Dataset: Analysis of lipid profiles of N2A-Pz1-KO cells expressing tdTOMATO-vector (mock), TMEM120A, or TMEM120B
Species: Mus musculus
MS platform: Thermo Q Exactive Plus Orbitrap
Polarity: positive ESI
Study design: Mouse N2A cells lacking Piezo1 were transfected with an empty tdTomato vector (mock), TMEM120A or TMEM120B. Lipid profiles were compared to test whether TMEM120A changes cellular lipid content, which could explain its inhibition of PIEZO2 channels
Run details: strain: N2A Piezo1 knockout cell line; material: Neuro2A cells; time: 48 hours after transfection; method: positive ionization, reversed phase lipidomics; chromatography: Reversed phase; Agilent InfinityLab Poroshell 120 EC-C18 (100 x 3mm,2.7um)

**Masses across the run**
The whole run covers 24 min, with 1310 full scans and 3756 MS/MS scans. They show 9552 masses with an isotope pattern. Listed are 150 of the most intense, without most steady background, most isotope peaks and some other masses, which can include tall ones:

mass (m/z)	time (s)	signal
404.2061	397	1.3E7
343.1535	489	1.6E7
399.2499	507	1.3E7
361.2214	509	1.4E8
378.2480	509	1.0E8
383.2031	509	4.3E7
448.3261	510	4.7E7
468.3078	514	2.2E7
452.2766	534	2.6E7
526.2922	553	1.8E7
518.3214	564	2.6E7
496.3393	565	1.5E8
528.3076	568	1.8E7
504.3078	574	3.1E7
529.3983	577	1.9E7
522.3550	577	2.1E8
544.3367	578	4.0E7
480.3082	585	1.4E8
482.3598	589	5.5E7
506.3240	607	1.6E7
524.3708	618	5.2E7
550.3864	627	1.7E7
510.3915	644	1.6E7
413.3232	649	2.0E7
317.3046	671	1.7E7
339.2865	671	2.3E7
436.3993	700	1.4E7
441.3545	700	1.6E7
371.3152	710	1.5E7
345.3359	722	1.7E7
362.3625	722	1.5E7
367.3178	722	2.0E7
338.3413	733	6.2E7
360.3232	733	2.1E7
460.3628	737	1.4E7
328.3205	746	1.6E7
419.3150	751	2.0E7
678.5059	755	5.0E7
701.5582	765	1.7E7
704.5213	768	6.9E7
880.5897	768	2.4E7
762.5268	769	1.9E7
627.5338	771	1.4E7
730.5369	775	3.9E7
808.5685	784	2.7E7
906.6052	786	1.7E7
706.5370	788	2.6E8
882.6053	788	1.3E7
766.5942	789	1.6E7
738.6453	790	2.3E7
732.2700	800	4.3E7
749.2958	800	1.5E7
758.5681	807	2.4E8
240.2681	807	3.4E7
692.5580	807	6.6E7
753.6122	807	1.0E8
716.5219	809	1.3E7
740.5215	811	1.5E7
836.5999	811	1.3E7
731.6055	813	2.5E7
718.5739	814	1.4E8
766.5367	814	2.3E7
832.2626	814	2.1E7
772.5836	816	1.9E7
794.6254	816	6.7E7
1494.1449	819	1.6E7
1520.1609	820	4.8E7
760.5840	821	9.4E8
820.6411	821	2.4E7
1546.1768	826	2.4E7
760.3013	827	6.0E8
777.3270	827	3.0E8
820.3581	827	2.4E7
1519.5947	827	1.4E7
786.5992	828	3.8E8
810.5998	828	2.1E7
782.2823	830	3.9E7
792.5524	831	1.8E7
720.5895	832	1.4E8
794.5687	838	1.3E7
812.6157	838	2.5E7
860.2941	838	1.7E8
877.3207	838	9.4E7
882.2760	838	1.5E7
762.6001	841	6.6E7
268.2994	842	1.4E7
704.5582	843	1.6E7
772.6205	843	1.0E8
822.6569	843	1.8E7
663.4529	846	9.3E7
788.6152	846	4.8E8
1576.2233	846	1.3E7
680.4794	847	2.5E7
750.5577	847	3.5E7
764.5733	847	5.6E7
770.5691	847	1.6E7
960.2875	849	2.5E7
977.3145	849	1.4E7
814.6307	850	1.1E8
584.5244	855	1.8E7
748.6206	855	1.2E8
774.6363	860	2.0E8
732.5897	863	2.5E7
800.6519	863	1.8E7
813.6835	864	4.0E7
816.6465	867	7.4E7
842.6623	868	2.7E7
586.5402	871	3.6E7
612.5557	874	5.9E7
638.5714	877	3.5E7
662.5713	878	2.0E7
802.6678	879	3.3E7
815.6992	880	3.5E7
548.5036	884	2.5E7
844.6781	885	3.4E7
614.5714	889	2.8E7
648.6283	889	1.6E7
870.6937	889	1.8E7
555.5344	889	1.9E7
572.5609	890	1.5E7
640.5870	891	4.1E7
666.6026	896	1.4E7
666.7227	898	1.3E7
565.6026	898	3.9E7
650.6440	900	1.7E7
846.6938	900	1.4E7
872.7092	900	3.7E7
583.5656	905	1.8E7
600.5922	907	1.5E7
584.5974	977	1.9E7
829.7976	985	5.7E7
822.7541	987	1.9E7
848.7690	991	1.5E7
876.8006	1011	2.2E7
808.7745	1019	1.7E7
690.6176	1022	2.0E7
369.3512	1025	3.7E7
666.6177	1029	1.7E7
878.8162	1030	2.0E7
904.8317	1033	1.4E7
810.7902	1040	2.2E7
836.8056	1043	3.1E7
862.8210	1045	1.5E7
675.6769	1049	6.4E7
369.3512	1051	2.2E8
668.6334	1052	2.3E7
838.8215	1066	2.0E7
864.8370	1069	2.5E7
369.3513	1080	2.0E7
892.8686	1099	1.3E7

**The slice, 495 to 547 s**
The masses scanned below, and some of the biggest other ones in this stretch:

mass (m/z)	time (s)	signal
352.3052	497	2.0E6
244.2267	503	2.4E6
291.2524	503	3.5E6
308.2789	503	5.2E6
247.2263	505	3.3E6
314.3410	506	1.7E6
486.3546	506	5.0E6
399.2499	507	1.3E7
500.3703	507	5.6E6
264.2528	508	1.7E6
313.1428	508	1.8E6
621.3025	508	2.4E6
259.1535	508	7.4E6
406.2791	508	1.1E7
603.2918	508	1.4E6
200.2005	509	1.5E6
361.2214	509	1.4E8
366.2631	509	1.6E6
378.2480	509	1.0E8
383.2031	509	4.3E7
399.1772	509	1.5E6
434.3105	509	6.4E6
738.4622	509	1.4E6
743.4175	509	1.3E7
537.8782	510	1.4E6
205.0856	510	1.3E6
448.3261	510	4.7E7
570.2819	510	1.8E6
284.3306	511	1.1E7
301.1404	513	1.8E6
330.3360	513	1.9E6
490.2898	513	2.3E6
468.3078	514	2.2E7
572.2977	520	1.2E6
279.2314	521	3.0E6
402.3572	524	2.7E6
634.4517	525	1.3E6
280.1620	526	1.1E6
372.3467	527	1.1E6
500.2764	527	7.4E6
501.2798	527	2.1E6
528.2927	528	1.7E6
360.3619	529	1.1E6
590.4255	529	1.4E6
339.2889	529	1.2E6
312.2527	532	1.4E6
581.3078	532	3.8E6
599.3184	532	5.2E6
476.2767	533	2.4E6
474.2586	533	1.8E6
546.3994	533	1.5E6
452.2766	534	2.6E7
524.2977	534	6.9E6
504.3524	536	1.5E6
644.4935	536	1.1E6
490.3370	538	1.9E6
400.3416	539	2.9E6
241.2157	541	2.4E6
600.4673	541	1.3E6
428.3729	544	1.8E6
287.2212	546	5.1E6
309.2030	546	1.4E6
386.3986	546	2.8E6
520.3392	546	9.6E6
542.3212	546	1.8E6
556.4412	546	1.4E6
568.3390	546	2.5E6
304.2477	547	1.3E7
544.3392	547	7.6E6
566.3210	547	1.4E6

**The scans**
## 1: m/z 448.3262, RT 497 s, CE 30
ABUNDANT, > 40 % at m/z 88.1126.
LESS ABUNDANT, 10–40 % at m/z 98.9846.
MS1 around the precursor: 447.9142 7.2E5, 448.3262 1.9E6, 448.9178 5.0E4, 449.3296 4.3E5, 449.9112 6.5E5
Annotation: Tentative formulas, best first: C23H46NO7+, score 0.73. Low-mass fragments fit 88.1126 C5H14N+.

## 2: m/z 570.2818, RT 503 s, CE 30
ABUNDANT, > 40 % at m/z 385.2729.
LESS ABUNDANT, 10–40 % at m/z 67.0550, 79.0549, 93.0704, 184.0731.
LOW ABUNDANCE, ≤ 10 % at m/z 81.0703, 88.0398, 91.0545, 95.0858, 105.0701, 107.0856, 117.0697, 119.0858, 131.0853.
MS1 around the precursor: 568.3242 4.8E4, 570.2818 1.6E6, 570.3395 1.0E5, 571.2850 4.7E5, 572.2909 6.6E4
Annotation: Best ion formula, uncertain: C28H45NO9P+.

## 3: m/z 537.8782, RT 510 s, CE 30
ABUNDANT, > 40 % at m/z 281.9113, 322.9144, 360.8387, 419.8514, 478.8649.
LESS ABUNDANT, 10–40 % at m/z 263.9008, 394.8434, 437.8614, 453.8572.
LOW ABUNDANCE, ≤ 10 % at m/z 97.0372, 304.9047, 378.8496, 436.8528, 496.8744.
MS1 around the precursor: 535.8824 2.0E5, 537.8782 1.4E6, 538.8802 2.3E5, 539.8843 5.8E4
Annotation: Likely inorganic or metal-containing ion.

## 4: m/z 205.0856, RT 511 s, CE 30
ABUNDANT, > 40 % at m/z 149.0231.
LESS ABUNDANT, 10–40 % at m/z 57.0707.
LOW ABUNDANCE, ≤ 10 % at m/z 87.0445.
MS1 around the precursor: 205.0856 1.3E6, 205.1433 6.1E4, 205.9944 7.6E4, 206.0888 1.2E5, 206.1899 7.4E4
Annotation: Composition C12H13O3+; not identified further.
Peak formulas, by exact mass: 57.0707 C4H9+; 87.0445 C4H7O2+; 149.0231 C8H5O3+ (C4H8 lost)
Structure candidates for C12H14O4 [M+H-H2O]+, most likely first: Monobutyl phthalate, CCCCOC(=O)c1ccccc1C(=O)O 0.27; Diethyl phthalate, CCOC(=O)c1ccccc1C(=O)OCC 0.05; other 0.68

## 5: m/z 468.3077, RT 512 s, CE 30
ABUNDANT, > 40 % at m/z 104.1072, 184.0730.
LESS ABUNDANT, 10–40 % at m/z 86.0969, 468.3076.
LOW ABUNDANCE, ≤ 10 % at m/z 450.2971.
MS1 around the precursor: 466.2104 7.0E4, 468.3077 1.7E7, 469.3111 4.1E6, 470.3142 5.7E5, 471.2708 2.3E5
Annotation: Lipid: LPC 14:0 (C22H46NO7P, [M+H]+).
Peak formulas, by exact mass: 86.0969 C5H12N+; 104.1072 C5H14NO+; 184.0730 C5H15NO4P+; 468.3076 precursor

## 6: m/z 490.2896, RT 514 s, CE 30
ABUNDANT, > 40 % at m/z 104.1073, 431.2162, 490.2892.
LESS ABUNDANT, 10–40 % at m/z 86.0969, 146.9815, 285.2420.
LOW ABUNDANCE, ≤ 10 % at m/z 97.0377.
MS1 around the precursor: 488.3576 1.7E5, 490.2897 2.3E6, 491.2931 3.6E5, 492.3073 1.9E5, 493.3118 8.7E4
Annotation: Appears at about the same time as scan 5, and the two masses fit one molecule, C22H46NO7P, as [M+H]+ there and [M+Na]+ here. LPC 14:0, C22H46NO7P, [M+Na]+ (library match).
Peak formulas, by exact mass: 86.0969 C5H12N+; 104.1073 C5H14NO+; 146.9815 C2H5NaO4P+; 490.2892 precursor

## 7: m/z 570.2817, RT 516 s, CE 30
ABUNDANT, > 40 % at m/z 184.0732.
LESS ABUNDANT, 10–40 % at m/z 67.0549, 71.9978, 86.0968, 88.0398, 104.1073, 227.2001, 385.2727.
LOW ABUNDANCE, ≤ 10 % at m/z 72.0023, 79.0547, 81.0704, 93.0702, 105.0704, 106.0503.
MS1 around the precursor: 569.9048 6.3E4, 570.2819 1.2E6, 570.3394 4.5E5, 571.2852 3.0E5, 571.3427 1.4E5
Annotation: A weak lead: LPS 22:6, C28H44NO9P, [M+H]+.
Peak formulas, by exact mass: 67.0549 C5H7+; 79.0547 C6H7+; 81.0704 C6H9+; 86.0968 C5H12N+; 88.0398 C3H6NO2+; 93.0702 C7H9+; 104.1073 C5H14NO+; 105.0704 C8H9+; 106.0503 C3H8NO3+; 184.0732 C5H15NO4P+

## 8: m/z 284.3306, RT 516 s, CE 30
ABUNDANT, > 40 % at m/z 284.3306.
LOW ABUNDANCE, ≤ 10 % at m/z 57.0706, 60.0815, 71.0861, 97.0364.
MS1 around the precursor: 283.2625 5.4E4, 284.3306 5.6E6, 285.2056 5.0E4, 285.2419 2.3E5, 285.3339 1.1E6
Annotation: Composition C19H42N+; not identified further. Class: Organonitrogen compounds.
Peak formulas, by exact mass: 57.0706 C4H9+; 60.0815 C3H10N+; 71.0861 C5H11+; 284.3306 precursor

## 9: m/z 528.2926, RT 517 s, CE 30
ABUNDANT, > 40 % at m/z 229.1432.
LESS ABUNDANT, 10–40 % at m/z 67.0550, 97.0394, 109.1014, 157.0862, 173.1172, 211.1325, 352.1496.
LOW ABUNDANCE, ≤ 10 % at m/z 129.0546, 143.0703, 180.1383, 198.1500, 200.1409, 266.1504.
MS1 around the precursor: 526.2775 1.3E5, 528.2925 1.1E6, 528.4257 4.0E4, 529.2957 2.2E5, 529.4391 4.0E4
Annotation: Best ion formula, uncertain: C23H47NO10P+.
Peak formulas, by exact mass: 67.0550 C5H7+; 109.1014 C8H13+; 129.0546 C6H9O3+; 143.0703 C7H11O3+; 157.0862 C8H13O3+; 173.1172 C9H17O3+; 180.1383 C11H18NO+; 198.1500 C11H20NO2+; 211.1325 C12H19O3+; 229.1432 C12H21O4+

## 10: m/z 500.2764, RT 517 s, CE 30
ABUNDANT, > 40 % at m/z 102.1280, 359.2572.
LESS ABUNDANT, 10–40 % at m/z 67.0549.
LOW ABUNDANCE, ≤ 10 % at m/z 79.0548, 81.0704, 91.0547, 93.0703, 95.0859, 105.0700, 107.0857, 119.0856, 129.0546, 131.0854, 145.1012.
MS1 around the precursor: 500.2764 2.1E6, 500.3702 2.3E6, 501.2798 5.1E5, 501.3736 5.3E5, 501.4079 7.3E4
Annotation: Likely the lipid LPE 20:5 (C25H42NO7P, [M+H]+). The spectrum may be mixed.
Peak formulas, by exact mass: 67.0549 C5H7+; 79.0548 C6H7+; 81.0704 C6H9+; 91.0547 C7H7+; 93.0703 C7H9+; 95.0859 C7H11+; 102.1280 C6H16N+; 105.0700 C8H9+; 107.0857 C8H11+; 119.0856 C9H11+; 129.0546 C6H9O3+; 131.0854 C10H11+; 145.1012 C11H13+

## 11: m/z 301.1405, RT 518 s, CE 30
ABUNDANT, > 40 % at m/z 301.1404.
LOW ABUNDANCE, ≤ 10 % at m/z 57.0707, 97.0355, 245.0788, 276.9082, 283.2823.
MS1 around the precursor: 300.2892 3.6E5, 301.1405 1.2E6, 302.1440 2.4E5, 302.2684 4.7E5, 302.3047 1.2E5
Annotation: Best ion formula, uncertain: C16H22NaO4+.

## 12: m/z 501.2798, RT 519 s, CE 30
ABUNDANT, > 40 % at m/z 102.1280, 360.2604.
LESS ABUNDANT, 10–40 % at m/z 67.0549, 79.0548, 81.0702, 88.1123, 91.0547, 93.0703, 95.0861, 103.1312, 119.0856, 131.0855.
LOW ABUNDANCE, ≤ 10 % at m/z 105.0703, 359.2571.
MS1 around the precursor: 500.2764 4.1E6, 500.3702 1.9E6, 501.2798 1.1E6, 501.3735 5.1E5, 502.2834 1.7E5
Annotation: Composition C25H43NO7P+; not identified further. Class: Glycerophospholipids. What was isolated is the M+1 isotope of that ion.

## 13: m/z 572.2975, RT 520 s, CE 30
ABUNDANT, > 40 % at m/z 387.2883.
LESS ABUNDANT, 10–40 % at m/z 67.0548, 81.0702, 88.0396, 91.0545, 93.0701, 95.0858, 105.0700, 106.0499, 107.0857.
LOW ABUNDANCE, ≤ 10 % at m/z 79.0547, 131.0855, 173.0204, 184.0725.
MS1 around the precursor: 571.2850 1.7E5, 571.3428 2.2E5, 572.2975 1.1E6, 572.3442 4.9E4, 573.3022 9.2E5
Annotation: Low-mass fragments fit 131.0855 C10H11+, 107.0857 C8H11+, 106.0499 C3H8NO3+, 105.0700 C8H9+, 95.0858 C7H11+, 93.0701 C7H9+, 91.0545 C7H7+, 88.0396 C3H6NO2+, 81.0702 C6H9+, 79.0547 C6H7+, 67.0548 C5H7+.

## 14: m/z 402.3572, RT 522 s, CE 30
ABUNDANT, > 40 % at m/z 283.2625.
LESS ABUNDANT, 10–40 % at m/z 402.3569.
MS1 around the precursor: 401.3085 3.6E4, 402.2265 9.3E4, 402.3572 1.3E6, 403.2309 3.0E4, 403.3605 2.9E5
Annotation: Best ion formula, uncertain: C23H48NO4+. This scan alone may not settle the call.

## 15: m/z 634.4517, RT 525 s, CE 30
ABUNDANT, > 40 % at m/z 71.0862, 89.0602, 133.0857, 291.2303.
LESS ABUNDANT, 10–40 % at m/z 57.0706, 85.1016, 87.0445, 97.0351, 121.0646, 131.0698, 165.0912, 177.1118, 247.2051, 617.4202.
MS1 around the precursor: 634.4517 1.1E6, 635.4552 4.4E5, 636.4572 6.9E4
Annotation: [M+NH4]+, C33H60O10, CCCCCCCCCc1ccc(OCCOCCOCCOCCOCCOCCOCCOCCOCCO)cc1, Nonoxynol-9 [level 2]. Class: Benzenoids > Phenol ethers.
Peak formulas, by exact mass: 57.0706 C4H9+; 71.0862 C5H11+; 85.1016 C6H13+; 87.0445 C4H7O2+; 89.0602 C4H9O2+; 121.0646 C8H9O+; 131.0698 C6H11O3+; 133.0857 C6H13O3+; 165.0912 C10H13O2+; 177.1118 C8H17O4+

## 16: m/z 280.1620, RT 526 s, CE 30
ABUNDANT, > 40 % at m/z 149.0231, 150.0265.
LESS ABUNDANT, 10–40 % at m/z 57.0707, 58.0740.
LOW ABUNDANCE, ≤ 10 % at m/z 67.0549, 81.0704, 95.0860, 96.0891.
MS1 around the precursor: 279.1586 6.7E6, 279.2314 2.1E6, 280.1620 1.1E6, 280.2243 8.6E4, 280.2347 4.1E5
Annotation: Composition C16H23O4+; not identified further. Class: Benzene and substituted derivatives. What was isolated is the M+1 isotope of that ion.

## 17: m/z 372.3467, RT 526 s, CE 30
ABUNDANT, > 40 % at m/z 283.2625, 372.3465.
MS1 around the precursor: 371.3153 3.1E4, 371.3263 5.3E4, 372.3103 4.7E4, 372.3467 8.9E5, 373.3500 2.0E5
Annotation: Composition C22H46NO3+; not identified further.

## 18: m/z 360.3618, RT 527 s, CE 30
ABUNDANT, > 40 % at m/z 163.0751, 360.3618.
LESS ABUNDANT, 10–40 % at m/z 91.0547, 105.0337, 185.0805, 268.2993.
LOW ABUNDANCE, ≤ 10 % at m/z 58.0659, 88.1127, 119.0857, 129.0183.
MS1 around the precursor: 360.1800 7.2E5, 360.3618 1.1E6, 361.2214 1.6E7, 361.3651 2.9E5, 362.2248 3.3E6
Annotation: Cetalkonium, CCCCCCCCCCCCCCCC[N+](C)(C)Cc1ccccc1 or a close isomer (C25H46N, [M]+).

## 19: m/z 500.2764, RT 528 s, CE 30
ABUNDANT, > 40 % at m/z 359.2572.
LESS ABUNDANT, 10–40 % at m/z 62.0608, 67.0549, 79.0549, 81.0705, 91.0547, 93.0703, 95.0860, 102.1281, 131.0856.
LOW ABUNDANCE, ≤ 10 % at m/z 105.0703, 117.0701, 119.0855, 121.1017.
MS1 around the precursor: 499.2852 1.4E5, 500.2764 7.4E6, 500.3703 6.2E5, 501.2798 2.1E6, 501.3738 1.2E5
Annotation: Fragments are those of a lysophosphatidylethanolamine. Mass fits LPE 20:5, C25H42NO7P, as [M+H]+. The chain is known only by its carbons and double bonds.
Peak formulas, by exact mass: 62.0608 C2H8NO+; 67.0549 C5H7+; 79.0549 C6H7+; 81.0705 C6H9+; 91.0547 C7H7+; 93.0703 C7H9+; 95.0860 C7H11+; 102.1281 C6H16N+; 105.0703 C8H9+; 117.0701 C9H9+; 119.0855 C9H11+; 121.1017 C9H13+; 131.0856 C10H11+

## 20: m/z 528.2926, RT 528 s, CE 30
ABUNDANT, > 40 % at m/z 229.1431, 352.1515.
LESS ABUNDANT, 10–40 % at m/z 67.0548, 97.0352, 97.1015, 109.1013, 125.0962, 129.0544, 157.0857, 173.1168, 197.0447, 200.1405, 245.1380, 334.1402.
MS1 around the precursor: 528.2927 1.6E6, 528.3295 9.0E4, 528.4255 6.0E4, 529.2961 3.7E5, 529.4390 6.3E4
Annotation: Best ion formula, uncertain: C23H47NO10P+.
Peak formulas, by exact mass: 67.0548 C5H7+; 97.1015 C7H13+; 109.1013 C8H13+; 125.0962 C8H13O+; 129.0544 C6H9O3+; 157.0857 C8H13O3+; 173.1168 C9H17O3+; 197.0447 C9H9O5+; 229.1431 C12H21O4+

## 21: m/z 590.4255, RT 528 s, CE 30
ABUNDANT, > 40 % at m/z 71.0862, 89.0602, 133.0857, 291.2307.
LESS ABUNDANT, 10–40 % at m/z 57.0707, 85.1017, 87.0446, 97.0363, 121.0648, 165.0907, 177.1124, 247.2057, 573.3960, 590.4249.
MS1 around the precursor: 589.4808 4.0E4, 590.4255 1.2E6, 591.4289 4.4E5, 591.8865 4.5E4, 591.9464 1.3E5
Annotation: Tentatively CCCCCCCCCc1ccc(OCCOCCOCCOCCOCCOCCOCCOCCO)cc1 or a related isomer (C31H56O9, [M+NH4]+). Class: Phenol ethers.
Peak formulas, by exact mass: 57.0707 C4H9+; 71.0862 C5H11+; 85.1017 C6H13+; 87.0446 C4H7O2+; 121.0648 C8H9O+; 165.0907 C10H13O2+; 247.2057 C17H27O+; 590.4249 precursor
Structure candidates for C31H56O9 [M+NH4]+, most likely first: CCCCCCCCCc1ccc(OCCOCCOCCOCCOCCOCCOCCOCCO)cc1 0.42; CCCCCCC(C)(C)c1ccc(OCCOCCOCCOCCOCCOCCOCCOCCO)cc1 0.07; CCC(C)CCC(CC)c1ccc(OCCOCCOCCOCCOCCOCCOCCOCCO)cc1 0.03; other 0.48

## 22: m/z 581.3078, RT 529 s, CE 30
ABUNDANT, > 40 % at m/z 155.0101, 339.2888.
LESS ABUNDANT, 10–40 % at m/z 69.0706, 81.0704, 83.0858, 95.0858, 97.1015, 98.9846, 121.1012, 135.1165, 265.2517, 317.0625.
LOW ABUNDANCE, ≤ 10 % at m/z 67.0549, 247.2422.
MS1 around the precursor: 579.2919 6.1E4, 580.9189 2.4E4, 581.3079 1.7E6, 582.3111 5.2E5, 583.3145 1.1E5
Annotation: A weak lead: LPI 18:1, C27H51O12P, [M+H-H2O]+.
Peak formulas, by exact mass: 67.0549 C5H7+; 69.0706 C5H9+; 81.0704 C6H9+; 83.0858 C6H11+; 95.0858 C7H11+; 97.1015 C7H13+; 98.9846 H4O4P+; 121.1012 C9H13+; 135.1165 C10H15+; 155.0101 C3H8O5P+; 247.2422 C18H31+

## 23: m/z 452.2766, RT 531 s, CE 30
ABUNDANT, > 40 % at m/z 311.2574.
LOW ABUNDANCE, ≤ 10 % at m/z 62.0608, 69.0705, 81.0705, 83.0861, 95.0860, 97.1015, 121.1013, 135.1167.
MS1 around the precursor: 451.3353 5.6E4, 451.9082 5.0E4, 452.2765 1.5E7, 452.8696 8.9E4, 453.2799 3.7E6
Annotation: Fragments are those of a lysophosphatidylethanolamine. Mass fits LPE 16:1, C21H42NO7P, as [M+H]+.
Peak formulas, by exact mass: 62.0608 C2H8NO+; 69.0705 C5H9+; 81.0705 C6H9+; 83.0861 C6H11+; 95.0860 C7H11+; 97.1015 C7H13+; 121.1013 C9H13+; 135.1167 C10H15+

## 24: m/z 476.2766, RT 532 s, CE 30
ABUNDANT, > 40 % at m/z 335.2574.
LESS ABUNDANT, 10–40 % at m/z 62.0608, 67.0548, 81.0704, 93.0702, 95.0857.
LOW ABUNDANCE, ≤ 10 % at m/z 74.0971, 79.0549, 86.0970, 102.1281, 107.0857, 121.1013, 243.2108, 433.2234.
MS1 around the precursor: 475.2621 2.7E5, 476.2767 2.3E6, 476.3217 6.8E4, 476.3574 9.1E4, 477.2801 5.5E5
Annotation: [M+H]+ of LPE 18:3, C23H42NO7P (rule-based lipid annotation).
Peak formulas, by exact mass: 62.0608 C2H8NO+; 67.0548 C5H7+; 74.0971 C4H12N+; 79.0549 C6H7+; 81.0704 C6H9+; 93.0702 C7H9+; 95.0857 C7H11+; 102.1281 C6H16N+; 107.0857 C8H11+; 121.1013 C9H13+; 243.2108 C18H27+

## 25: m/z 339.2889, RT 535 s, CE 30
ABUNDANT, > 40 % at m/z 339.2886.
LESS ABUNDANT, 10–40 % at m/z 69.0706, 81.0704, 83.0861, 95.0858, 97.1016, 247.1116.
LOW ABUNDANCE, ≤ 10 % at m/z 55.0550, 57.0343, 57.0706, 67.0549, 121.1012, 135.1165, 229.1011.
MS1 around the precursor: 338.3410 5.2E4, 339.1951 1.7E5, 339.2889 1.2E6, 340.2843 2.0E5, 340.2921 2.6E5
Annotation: Composition C21H39O3+; not identified further. Class: Glycerolipids. Possibly formed in the source.
Peak formulas, by exact mass: 55.0550 C4H7+; 57.0343 C3H5O+; 57.0706 C4H9+; 67.0549 C5H7+; 69.0706 C5H9+; 81.0704 C6H9+; 83.0861 C6H11+; 95.0858 C7H11+; 97.1016 C7H13+; 121.1012 C9H13+; 135.1165 C10H15+; 339.2886 precursor

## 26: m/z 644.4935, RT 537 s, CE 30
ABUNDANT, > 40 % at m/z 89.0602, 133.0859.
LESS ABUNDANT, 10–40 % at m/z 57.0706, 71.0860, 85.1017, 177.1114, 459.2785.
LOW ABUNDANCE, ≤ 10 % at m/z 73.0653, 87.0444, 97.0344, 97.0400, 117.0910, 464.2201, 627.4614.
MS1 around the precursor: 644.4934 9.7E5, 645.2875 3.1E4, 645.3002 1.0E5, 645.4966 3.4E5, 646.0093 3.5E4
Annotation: Tentatively CCCCCCCCCCCCOCCOCCOCCOCCOCCOCCOCCOCCOCCOCCO or a related isomer (C32H66O11, [M+NH4]+). Class: Organooxygen compounds.
Peak formulas, by exact mass: 57.0706 C4H9+; 71.0860 C5H11+; 73.0653 C4H9O+; 85.1017 C6H13+; 87.0444 C4H7O2+; 89.0602 C4H9O2+; 117.0910 C6H13O2+; 133.0859 C6H13O3+

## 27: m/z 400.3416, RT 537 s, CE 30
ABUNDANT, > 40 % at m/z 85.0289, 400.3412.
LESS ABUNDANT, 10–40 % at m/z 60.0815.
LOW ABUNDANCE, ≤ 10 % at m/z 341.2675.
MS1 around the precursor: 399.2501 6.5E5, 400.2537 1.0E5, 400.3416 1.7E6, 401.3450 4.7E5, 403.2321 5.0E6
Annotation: Composition C23H46NO4+; not identified further. Class: Fatty Acyls.
Peak formulas, by exact mass: 60.0815 C3H10N+; 85.0289 C4H5O2+; 400.3412 precursor

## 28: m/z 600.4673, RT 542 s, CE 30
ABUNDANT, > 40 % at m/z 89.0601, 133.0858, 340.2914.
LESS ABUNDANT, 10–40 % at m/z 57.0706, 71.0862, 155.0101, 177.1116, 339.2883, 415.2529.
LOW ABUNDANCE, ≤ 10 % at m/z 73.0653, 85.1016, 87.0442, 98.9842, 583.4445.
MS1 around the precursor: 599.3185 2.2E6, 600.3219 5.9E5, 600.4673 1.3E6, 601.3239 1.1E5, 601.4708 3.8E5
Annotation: Tentatively Polidocanol, CCCCCCCCCCCCOCCOCCOCCOCCOCCOCCOCCOCCOCCO or a related isomer (C30H62O10, [M+NH4]+). Class: Organooxygen compounds.
Peak formulas, by exact mass: 57.0706 C4H9+; 71.0862 C5H11+; 73.0653 C4H9O+; 85.1016 C6H13+; 87.0442 C4H7O2+; 89.0601 C4H9O2+; 133.0858 C6H13O3+; 177.1116 C8H17O4+; 583.4445 C30H63O10+ (NH3 lost)

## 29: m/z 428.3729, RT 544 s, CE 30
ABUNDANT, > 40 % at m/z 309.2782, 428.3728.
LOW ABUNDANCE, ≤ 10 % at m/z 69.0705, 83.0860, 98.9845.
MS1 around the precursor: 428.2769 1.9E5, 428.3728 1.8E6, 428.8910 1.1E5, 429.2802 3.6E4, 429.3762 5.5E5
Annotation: Composition C25H50NO4+; not identified further.

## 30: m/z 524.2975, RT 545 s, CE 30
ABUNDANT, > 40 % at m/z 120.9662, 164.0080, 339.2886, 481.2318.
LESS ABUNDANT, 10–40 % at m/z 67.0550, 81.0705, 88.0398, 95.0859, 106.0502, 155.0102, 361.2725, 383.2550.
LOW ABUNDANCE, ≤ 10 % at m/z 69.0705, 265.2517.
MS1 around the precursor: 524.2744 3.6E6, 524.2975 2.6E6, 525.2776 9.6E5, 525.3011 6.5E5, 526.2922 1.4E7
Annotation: Composition C24H47NO9P+; not identified further. The spectrum may be mixed.

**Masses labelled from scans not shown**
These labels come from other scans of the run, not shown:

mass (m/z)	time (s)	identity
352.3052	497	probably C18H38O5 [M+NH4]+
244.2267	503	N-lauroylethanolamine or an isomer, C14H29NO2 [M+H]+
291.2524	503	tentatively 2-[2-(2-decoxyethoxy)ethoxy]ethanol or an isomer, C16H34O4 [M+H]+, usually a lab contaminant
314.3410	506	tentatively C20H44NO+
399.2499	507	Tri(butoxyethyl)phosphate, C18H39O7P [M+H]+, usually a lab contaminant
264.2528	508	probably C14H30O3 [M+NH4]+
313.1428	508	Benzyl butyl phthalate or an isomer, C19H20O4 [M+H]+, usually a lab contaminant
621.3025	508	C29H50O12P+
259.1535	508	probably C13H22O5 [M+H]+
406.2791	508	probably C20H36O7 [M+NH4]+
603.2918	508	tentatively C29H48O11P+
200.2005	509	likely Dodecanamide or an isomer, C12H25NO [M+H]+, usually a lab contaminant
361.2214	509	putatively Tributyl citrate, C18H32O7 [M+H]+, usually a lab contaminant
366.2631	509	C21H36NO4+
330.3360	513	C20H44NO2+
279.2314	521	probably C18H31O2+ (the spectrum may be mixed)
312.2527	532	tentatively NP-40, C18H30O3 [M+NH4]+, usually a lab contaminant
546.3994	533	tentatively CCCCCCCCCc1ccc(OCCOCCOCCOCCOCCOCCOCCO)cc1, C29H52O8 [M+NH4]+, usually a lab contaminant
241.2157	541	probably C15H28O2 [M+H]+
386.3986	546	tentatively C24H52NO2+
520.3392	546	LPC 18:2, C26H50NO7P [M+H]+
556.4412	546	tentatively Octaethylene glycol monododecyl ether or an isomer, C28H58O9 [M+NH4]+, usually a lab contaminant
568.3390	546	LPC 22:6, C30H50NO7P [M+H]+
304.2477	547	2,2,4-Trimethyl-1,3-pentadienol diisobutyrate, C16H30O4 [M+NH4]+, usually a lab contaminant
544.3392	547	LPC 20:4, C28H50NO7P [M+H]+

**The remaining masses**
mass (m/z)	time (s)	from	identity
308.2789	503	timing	probably [M+NH4]+ of the molecule that gives 291.2524 (tentatively 2-[2-(2-decoxyethoxy)ethoxy]ethanol or an isomer), usually a lab contaminant
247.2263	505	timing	probably [M+H]+ of the molecule that gives 264.2528 (C14H30O3)
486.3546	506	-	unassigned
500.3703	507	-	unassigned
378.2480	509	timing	probably [M+NH4]+ of the molecule that gives 361.2214 (putatively Tributyl citrate), usually a lab contaminant
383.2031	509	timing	probably [M+Na]+ of the molecule that gives 361.2214 (putatively Tributyl citrate), usually a lab contaminant
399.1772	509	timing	probably [M+K]+ of the molecule that gives 361.2214 (putatively Tributyl citrate), usually a lab contaminant
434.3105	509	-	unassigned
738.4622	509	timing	probably [2M+NH4]+ of the molecule that gives 361.2214 (putatively Tributyl citrate), usually a lab contaminant
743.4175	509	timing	probably [2M+Na]+ of the molecule that gives 361.2214 (putatively Tributyl citrate), usually a lab contaminant
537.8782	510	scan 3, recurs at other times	probably an inorganic or metal-containing ion (perhaps background, or a peak's tail)
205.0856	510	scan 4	C12H13O3+
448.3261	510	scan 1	unassigned
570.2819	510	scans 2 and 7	tentatively LPS 22:6, C28H44NO9P [M+H]+
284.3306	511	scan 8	C19H42N+
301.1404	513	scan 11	tentatively C16H22NaO4+
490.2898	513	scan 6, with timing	probably [M+Na]+ of the molecule that gives 468.3078 (LPC 14:0)
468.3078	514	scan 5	LPC 14:0, C22H46NO7P [M+H]+
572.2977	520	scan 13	unassigned
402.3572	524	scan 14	tentatively C23H48NO4+
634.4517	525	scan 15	putatively Nonoxynol-9, C33H60O10 [M+NH4]+, usually a lab contaminant
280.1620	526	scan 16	perhaps an isotope peak of C16H23O4+
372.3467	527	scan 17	probably C22H46NO3+
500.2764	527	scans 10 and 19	likely LPE 20:5, C25H42NO7P [M+H]+ (the spectrum may be mixed)
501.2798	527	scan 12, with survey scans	probably an isotope peak of 500.2764
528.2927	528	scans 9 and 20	tentatively C23H47NO10P+
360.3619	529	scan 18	likely Cetalkonium or an isomer, C25H46N [M]+, usually a lab contaminant
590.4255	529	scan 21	tentatively CCCCCCCCCc1ccc(OCCOCCOCCOCCOCCOCCOCCOCCO)cc1 or an isomer, C31H56O9 [M+NH4]+, usually a lab contaminant
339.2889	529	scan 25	C21H39O3+
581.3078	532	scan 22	tentatively LPI 18:1, C27H51O12P [M+H-H2O]+
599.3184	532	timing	probably [M+H]+ of the molecule that gives 581.3078 (tentatively LPI 18:1)
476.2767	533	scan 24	LPE 18:3, C23H42NO7P [M+H]+
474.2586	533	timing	probably [M+Na]+ of the molecule that gives 452.2766 (LPE 16:1)
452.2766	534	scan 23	LPE 16:1, C21H42NO7P [M+H]+
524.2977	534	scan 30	probably C24H47NO9P+ (the spectrum may be mixed)
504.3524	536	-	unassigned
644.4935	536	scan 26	tentatively CCCCCCCCCCCCOCCOCCOCCOCCOCCOCCOCCOCCOCCOCCO or an isomer, C32H66O11 [M+NH4]+, usually a lab contaminant
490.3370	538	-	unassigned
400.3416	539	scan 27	C23H46NO4+
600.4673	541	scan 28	tentatively Polidocanol or an isomer, C30H62O10 [M+NH4]+, usually a lab contaminant
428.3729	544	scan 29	probably C25H50NO4+
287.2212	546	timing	probably [M+H]+ of the molecule that gives 304.2477 (C16H30O4), usually a lab contaminant
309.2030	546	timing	probably [M+Na]+ of the molecule that gives 304.2477 (C16H30O4), usually a lab contaminant
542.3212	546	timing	probably [M+Na]+ of the molecule that gives 520.3392 (LPC 18:2)
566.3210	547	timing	probably [M+Na]+ of the molecule that gives 544.3392 (LPC 20:4)

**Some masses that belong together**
- At 503 s, 2 masses probably come from one molecule, tentatively 2-[2-(2-decoxyethoxy)ethoxy]ethanol or an isomer (C16H34O4), usually a lab contaminant: 291.2524 [M+H]+ and 308.2789 [M+NH4]+.
- At 508 s, 2 masses probably come from one molecule, C14H30O3: 264.2528 [M+NH4]+ and 247.2263 [M+H]+.
- At 509 s, 6 masses probably come from one molecule, putatively Tributyl citrate (C18H32O7), usually a lab contaminant: 361.2214 [M+H]+, 383.2031 [M+Na]+, 378.2480 [M+NH4]+, 399.1772 [M+K]+, 743.4175 [2M+Na]+ and 738.4622 [2M+NH4]+.
- At 514 s, 2 masses probably come from one molecule, LPC 14:0 (C22H46NO7P): 468.3078 [M+H]+ and 490.2898 [M+Na]+.
- At 532 s, 2 masses probably come from one molecule, tentatively LPI 18:1 (C27H51O12P): 581.3078 [M+H-H2O]+ and 599.3184 [M+H]+.
- At 534 s, 2 masses probably come from one molecule, LPE 16:1 (C21H42NO7P): 452.2766 [M+H]+ and 474.2586 [M+Na]+.
- At 546 s, 2 masses probably come from one molecule, LPC 18:2 (C26H50NO7P): 520.3392 [M+H]+ and 542.3212 [M+Na]+.
- At 547 s, 3 masses probably come from one molecule, 2,2,4-Trimethyl-1,3-pentadienol diisobutyrate (C16H30O4), usually a lab contaminant: 304.2477 [M+NH4]+, 287.2212 [M+H]+ and 309.2030 [M+Na]+.
- At 547 s, 2 masses probably come from one molecule, LPC 20:4 (C28H50NO7P): 544.3392 [M+H]+ and 566.3210 [M+Na]+.